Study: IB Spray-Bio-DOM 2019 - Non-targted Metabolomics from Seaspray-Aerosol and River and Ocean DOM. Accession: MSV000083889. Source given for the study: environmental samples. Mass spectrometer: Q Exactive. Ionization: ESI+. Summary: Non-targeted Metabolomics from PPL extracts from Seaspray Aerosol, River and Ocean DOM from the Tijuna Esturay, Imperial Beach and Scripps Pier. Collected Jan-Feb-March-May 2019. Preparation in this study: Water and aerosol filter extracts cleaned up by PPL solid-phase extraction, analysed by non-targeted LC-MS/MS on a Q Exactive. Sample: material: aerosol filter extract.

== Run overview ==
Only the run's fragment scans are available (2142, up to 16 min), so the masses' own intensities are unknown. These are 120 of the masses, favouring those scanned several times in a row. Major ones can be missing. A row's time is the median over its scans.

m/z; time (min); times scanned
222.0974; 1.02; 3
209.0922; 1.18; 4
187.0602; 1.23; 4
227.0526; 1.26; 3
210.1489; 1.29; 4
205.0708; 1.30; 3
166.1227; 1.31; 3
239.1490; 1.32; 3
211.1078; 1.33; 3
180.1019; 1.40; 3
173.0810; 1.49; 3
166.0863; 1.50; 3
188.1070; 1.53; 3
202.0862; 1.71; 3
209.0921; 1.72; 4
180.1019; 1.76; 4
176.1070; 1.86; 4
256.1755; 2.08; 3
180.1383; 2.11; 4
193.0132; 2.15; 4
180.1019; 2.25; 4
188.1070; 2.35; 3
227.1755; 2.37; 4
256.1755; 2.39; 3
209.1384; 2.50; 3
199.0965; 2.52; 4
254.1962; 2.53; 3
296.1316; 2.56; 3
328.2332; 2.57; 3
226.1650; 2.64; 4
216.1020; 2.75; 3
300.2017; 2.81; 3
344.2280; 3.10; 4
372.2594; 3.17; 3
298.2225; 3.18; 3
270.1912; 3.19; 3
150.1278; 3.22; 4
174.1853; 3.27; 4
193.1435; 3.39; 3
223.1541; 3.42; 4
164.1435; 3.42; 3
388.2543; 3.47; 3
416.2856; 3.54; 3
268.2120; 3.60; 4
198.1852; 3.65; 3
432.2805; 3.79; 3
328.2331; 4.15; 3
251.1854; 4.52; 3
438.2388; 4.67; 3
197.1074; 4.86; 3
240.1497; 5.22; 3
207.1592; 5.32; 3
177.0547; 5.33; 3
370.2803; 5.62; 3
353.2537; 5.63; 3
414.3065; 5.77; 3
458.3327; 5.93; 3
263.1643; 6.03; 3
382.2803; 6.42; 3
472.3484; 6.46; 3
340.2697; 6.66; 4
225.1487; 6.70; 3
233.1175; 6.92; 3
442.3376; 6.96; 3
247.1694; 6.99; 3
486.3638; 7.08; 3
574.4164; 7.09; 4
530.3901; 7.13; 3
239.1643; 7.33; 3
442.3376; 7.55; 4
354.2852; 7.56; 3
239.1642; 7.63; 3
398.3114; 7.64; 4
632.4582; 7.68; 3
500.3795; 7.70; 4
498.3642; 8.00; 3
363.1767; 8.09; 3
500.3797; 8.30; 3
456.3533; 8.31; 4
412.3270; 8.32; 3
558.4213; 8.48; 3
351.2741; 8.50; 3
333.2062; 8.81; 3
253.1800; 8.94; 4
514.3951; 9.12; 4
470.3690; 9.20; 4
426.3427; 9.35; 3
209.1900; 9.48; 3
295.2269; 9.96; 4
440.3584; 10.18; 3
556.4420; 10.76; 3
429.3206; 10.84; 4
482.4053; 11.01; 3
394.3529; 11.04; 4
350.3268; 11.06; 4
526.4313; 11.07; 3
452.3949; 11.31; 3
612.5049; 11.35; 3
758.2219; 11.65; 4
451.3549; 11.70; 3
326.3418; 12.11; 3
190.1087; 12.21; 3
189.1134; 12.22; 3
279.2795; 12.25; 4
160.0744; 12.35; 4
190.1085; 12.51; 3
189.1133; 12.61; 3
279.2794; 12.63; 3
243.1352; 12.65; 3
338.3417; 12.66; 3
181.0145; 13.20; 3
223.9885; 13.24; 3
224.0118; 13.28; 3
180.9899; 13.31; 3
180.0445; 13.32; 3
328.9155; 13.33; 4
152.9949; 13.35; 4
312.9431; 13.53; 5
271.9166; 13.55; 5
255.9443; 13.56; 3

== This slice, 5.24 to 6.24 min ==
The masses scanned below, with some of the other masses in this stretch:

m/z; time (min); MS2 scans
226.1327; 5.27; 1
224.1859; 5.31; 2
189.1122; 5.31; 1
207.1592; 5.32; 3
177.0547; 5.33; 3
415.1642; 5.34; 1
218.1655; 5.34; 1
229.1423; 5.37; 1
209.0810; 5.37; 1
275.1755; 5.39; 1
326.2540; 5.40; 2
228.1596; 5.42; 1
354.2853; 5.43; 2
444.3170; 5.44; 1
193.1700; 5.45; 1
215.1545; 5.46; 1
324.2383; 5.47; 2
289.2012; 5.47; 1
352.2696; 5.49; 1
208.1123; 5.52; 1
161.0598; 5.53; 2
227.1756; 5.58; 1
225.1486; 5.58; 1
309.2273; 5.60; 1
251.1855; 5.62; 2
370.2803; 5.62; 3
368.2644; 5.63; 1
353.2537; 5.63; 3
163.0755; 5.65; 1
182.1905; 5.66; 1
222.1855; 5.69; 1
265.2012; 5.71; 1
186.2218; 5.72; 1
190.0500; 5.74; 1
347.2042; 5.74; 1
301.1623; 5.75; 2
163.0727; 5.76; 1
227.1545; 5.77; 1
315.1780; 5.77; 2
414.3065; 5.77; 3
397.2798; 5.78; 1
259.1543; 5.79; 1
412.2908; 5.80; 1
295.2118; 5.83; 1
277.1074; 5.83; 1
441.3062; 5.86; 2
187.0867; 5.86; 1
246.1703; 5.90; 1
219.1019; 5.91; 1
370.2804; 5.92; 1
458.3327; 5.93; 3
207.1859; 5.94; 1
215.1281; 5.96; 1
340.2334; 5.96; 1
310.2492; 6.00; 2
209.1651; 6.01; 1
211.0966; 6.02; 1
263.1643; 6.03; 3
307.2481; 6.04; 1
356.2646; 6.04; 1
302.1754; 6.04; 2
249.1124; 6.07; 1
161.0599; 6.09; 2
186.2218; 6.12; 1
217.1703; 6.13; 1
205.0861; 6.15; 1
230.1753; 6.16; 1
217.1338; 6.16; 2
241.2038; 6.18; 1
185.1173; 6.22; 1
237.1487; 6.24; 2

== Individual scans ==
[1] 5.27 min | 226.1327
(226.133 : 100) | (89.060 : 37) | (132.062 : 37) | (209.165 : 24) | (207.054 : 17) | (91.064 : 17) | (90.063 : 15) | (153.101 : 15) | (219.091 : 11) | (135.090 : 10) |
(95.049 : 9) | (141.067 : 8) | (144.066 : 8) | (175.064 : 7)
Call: Small ions: 89.060 C4H9O2+. Possible markers: 89.060 (polyethylene glycol unit).

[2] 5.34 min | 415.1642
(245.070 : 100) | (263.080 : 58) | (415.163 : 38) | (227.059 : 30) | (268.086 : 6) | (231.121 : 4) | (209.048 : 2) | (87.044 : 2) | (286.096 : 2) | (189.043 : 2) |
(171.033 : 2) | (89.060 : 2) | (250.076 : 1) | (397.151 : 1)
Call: Not annotated.

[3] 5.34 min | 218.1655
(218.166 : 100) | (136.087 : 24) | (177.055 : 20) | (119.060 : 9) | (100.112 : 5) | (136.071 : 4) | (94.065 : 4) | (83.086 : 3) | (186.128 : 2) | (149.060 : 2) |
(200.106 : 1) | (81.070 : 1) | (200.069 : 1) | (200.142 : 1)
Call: Tentative composition C13H20N3+.

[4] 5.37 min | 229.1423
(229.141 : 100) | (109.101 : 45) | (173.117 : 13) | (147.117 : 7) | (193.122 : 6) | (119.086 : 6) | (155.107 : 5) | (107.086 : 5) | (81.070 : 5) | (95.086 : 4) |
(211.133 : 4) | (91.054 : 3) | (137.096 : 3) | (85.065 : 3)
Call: Small ions: 173.117 C9H17O3+, 155.107 C9H15O2+, 109.101 C8H13+, 107.086 C8H11+, 81.070 C6H9+.

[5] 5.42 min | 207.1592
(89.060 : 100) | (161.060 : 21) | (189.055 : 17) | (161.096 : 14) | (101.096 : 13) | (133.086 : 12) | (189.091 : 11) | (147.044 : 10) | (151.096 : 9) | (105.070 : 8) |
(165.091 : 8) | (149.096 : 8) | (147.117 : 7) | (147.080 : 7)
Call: [M+H]+ of C10H22O4; a weak lead is Triethylene glycol monobutyl ether, CCCCOCCOCCOCCO or something close to it.

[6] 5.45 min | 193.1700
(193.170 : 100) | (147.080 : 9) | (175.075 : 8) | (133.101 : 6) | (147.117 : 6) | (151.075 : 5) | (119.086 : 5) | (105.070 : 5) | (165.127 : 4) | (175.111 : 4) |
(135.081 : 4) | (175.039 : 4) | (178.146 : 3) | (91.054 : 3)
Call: Small ions: 147.117 C11H15+, 133.101 C10H13+, 119.086 C9H11+, 105.070 C8H9+, 91.054 C7H7+. Possible markers: 91.054 (benzyl or tropylium).

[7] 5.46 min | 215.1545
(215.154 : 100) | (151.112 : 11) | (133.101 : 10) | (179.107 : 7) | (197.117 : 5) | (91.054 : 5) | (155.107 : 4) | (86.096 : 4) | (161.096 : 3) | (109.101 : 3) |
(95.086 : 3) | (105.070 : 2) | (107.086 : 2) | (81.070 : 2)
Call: Tentative composition C14H19N2+. This spectrum alone may not be enough to confirm it.

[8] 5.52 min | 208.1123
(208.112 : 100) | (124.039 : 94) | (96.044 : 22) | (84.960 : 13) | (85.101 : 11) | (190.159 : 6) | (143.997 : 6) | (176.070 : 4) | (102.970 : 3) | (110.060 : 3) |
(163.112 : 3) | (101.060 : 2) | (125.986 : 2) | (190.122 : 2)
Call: Small ions: 85.101 C6H13+.

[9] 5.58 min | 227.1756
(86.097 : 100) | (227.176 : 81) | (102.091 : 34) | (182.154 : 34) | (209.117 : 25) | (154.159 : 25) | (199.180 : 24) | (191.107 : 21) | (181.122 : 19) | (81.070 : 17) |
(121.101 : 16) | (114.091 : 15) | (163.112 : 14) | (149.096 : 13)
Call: Tentative composition C12H23N2O2+.
Structure candidates, most likely first: Cyclo(L-leucyl-leucyl), CC(C)CC1NC(=O)C(CC(C)C)NC1=O as [M+H]+ (10%); Leucylleucine, CC(C)CC(N)C(=O)NC(CC(C)C)C(=O)O as [M+H-H2O]+ (7%); Cyclo-(Leu-Ile), CCC(C)C1N=C(O)C(CC(C)C)N=C1O as [M+H]+ (4%); not listed (79%)

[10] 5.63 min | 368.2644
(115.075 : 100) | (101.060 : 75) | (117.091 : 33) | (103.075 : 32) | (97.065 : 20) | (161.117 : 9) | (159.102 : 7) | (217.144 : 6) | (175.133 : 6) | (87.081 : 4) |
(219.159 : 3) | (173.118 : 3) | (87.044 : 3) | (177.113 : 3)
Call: Likely formula C17H34O7 ([M+NH4]+, ion C17H38NO7+).

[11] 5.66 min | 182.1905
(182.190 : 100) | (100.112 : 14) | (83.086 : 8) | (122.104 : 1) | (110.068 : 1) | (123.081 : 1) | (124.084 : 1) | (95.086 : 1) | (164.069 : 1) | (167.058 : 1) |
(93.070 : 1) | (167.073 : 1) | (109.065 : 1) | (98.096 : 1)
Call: Tentative composition C12H24N+. This spectrum alone may not be enough to confirm it.

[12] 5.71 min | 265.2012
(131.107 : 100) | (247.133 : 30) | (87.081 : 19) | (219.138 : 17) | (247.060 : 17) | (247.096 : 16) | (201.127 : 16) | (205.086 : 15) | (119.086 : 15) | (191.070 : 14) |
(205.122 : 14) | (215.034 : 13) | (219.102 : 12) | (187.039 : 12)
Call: Tentative formulas, best first: C13H29O5+ 0.22. Small ions: 131.107 C7H15O2+, 87.081 C5H11O+.

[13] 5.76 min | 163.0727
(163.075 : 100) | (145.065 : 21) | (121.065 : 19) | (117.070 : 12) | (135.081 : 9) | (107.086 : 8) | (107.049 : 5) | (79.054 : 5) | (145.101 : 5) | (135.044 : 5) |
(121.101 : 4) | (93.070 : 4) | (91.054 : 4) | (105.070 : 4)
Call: Small ions: 121.065 C8H9O+, 107.086 C8H11+, 107.049 C7H7O+, 93.070 C7H9+, 79.054 C6H7+.

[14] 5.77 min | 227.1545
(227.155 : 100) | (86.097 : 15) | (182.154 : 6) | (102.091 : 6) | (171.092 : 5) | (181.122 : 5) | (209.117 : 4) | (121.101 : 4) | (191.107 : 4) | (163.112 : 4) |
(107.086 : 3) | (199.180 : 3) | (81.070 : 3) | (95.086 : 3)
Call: Tentative composition C15H19N2+. This spectrum alone may not be enough to confirm it.

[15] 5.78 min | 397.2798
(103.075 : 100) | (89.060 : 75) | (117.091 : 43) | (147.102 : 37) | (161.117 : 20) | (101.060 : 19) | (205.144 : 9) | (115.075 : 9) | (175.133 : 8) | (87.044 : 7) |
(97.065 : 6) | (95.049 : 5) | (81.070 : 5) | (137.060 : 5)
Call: Peaks explained: 117.091 C6H13O2+, 103.075 C5H11O2+, 89.060 C4H9O2+. Likely formula C19H40O8 ([M+H]+, ion C19H41O8+). Likely class: Organooxygen compounds.

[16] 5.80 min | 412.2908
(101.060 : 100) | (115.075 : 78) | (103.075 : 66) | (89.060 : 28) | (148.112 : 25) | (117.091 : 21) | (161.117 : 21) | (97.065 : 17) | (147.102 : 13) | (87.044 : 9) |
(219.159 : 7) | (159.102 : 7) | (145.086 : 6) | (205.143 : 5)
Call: Tentative composition C19H42NO8+.

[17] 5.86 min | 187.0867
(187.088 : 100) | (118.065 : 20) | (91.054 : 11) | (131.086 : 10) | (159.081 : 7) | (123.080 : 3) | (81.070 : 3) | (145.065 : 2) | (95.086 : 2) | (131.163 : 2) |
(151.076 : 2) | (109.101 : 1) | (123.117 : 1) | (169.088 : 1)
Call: Peaks explained: 145.065 C10H9O+, 131.086 C10H11+, 118.065 C8H8N+, 91.054 C7H7+. Tentative composition C11H11N2O+.

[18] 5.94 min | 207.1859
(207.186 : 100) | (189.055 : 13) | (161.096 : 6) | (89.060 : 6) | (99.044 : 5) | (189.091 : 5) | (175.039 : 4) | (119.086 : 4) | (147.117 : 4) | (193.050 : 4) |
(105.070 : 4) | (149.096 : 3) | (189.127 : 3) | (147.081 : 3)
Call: Small ions: 147.117 C11H15+, 119.086 C9H11+, 105.070 C8H9+.

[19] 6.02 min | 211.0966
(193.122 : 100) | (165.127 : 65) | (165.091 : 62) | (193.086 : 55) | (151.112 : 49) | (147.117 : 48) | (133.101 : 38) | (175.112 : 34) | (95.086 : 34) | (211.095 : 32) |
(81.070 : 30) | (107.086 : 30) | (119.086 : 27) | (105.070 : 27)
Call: The ion is C11H15O4+.

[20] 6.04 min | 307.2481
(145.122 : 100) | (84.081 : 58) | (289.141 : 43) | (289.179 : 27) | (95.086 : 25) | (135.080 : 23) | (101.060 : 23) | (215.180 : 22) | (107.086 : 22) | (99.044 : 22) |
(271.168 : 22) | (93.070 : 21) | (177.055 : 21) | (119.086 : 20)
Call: Small ions: 145.122 C8H17O2+, 107.086 C8H11+, 101.060 C5H9O2+, 95.086 C7H11+, 84.081 C5H10N+. Possible markers: 84.081 (lysine or pipecolate immonium).

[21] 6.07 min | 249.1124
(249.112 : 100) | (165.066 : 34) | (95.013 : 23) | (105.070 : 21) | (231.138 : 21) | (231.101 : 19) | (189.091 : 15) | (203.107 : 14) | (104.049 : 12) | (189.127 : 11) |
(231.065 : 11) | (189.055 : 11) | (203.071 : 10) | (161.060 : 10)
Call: Mass differences fit H2O to 231.101, CH2O2 to 203.107, C2H6O to 203.071, C2H4O2 to 189.091. Small ions: 105.070 C8H9+, 104.049 C7H6N+, 95.013 C5H3O2+.

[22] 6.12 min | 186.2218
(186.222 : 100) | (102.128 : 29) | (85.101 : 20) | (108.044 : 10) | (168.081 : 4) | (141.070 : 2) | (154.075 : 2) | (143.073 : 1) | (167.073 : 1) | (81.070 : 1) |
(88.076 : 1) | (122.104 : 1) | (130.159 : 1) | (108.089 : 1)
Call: The ion is C12H28N+. A better scan would help confirm this.

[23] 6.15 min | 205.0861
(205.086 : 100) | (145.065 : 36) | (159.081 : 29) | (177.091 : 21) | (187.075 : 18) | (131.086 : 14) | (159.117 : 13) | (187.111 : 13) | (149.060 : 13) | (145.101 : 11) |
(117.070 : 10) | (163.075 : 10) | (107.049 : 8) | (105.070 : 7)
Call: The ion is C12H13O3+.

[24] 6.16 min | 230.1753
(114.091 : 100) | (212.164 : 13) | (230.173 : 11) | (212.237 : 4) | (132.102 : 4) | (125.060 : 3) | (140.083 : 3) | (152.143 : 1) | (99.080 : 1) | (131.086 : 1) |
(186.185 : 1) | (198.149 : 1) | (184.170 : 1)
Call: Likely formula C12H23NO3 ([M+H]+, ion C12H24NO3+).
Structure candidates for C12H23NO3 [M+H]+, most likely first: 6-(hexanoylamino)hexanoic acid, CCCCCC(=O)NCCCCCC(=O)O (21%); 6-(4-methylpentanoylamino)hexanoic acid, CC(C)CCC(=O)NCCCCCC(=O)O (6%); 6-(2,3-dimethylbutanoylamino)hexanoic acid, CC(C)C(C)C(=O)NCCCCCC(=O)O (5%); not listed (68%)

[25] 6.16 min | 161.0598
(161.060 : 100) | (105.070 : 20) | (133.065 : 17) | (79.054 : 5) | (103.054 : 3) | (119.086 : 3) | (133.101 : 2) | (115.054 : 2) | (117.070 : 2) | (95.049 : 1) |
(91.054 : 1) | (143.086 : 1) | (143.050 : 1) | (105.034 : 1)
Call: The ion is C10H9O2+.

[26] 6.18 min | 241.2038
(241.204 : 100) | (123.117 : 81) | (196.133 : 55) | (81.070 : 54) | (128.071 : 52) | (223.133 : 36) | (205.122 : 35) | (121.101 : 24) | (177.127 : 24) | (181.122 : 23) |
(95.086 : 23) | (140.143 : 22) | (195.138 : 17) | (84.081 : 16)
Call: Small ions: 140.143 C9H18N+, 84.081 C5H10N+. Possible markers: 84.081 (lysine or pipecolate immonium).

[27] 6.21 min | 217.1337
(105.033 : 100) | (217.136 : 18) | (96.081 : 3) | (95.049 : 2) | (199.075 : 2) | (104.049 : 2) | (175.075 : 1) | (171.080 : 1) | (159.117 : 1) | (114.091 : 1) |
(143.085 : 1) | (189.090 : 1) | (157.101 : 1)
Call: Likely formula C13H16N2O ([M+H]+, ion C13H17N2O+).
Structure candidates for C13H16N2O [M+H]+, most likely first: N-(3,4,5,6-tetrahydro-2H-azepin-7-yl)benzamide, O=C(NC1=NCCCCC1)c1ccccc1 (19%); N-(1-methylpiperidin-2-ylidene)benzamide, CN1CCCCC1=NC(=O)c1ccccc1 (4%); not listed (77%)

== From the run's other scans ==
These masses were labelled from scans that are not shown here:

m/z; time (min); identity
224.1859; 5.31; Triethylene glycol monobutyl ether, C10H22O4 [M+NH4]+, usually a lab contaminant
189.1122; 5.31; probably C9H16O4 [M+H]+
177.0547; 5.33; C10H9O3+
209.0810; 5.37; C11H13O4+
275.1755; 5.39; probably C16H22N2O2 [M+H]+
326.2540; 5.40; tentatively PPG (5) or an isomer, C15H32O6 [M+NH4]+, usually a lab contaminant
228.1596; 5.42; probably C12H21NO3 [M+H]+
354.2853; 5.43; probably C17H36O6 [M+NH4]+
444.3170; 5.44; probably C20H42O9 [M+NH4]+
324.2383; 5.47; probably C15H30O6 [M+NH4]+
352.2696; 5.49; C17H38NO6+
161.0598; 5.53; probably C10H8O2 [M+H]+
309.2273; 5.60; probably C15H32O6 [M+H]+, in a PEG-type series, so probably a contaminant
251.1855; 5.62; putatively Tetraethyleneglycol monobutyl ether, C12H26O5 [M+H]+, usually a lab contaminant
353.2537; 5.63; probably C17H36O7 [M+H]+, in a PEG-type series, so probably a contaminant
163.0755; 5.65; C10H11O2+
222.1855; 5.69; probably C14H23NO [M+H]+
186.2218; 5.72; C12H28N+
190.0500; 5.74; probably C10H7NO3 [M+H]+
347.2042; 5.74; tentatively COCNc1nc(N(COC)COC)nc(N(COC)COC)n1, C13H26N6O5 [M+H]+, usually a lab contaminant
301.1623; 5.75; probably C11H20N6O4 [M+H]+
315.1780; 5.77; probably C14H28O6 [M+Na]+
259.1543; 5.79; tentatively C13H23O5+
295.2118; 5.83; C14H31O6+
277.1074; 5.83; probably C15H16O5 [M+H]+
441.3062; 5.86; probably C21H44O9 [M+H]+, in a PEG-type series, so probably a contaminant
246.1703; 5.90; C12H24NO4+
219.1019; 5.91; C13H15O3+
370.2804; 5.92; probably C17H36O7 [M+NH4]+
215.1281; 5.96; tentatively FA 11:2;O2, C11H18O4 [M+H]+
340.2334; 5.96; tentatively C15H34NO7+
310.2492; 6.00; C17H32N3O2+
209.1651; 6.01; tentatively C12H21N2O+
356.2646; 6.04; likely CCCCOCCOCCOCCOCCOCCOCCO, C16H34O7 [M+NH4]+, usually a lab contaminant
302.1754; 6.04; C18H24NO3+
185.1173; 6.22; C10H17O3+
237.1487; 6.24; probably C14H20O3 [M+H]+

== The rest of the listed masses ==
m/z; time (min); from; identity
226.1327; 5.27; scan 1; unassigned
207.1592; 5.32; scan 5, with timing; probably [M+H]+ of the molecule that gives 224.1859 (Triethylene glycol monobutyl ether), usually a lab contaminant
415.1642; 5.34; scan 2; unassigned
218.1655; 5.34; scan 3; tentatively C13H20N3+
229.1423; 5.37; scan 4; unassigned
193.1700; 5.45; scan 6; unassigned
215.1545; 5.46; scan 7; tentatively C14H19N2+
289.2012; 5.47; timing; probably [M+H-H2O]+ of the molecule that gives 324.2383 (C15H30O6)
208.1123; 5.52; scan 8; unassigned
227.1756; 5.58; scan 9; tentatively C12H23N2O2+
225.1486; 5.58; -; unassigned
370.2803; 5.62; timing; probably [M+NH4]+ of the molecule that gives 353.2537 (C17H36O7), in a PEG-type series, so probably a contaminant
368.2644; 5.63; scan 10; probably C17H34O7 [M+NH4]+
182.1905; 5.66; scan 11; tentatively C12H24N+
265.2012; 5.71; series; probably an ethoxylated polymer, one of a series 44.026 Da apart in neutral mass
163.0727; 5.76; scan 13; unassigned
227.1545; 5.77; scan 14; tentatively C15H19N2+
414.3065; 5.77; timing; probably [M+NH4]+ of the molecule that gives 397.2798 (C19H40O8), in a PEG-type series, so probably a contaminant
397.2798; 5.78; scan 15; probably C19H40O8 [M+H]+, in a PEG-type series, so probably a contaminant
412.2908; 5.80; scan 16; tentatively C19H42NO8+
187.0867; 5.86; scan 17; tentatively C11H11N2O+
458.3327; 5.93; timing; probably [M+NH4]+ of the molecule that gives 441.3062 (C21H44O9), in a PEG-type series, so probably a contaminant
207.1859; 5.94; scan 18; unassigned
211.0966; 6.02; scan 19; C11H15O4+
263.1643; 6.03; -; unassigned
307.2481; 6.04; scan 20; unassigned
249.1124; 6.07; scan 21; unassigned
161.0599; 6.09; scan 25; C10H9O2+
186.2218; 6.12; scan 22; probably C12H28N+
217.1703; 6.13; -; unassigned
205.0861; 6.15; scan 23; C12H13O3+
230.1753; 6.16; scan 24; probably C12H23NO3 [M+H]+
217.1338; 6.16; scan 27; probably C13H16N2O [M+H]+
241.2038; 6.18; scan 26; unassigned

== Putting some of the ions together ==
- At 5.31 min, 2 masses probably come from one molecule, Triethylene glycol monobutyl ether (C10H22O4), usually a lab contaminant: 224.1859 [M+NH4]+ and 207.1592 [M+H]+.
- At 5.47 min, 2 masses probably come from one molecule, C15H30O6: 324.2383 [M+NH4]+ and 289.2012 [M+H-H2O]+.
- At 5.63 min, 2 masses probably come from one molecule, C17H36O7, in a PEG-type series, so probably a contaminant: 353.2537 [M+H]+ and 370.2803 [M+NH4]+.
- At 5.78 min, 2 masses probably come from one molecule, C19H40O8, in a PEG-type series, so probably a contaminant: 397.2798 [M+H]+ and 414.3065 [M+NH4]+.
- At 5.86 min, 2 masses probably come from one molecule, C21H44O9, in a PEG-type series, so probably a contaminant: 441.3062 [M+H]+ and 458.3327 [M+NH4]+.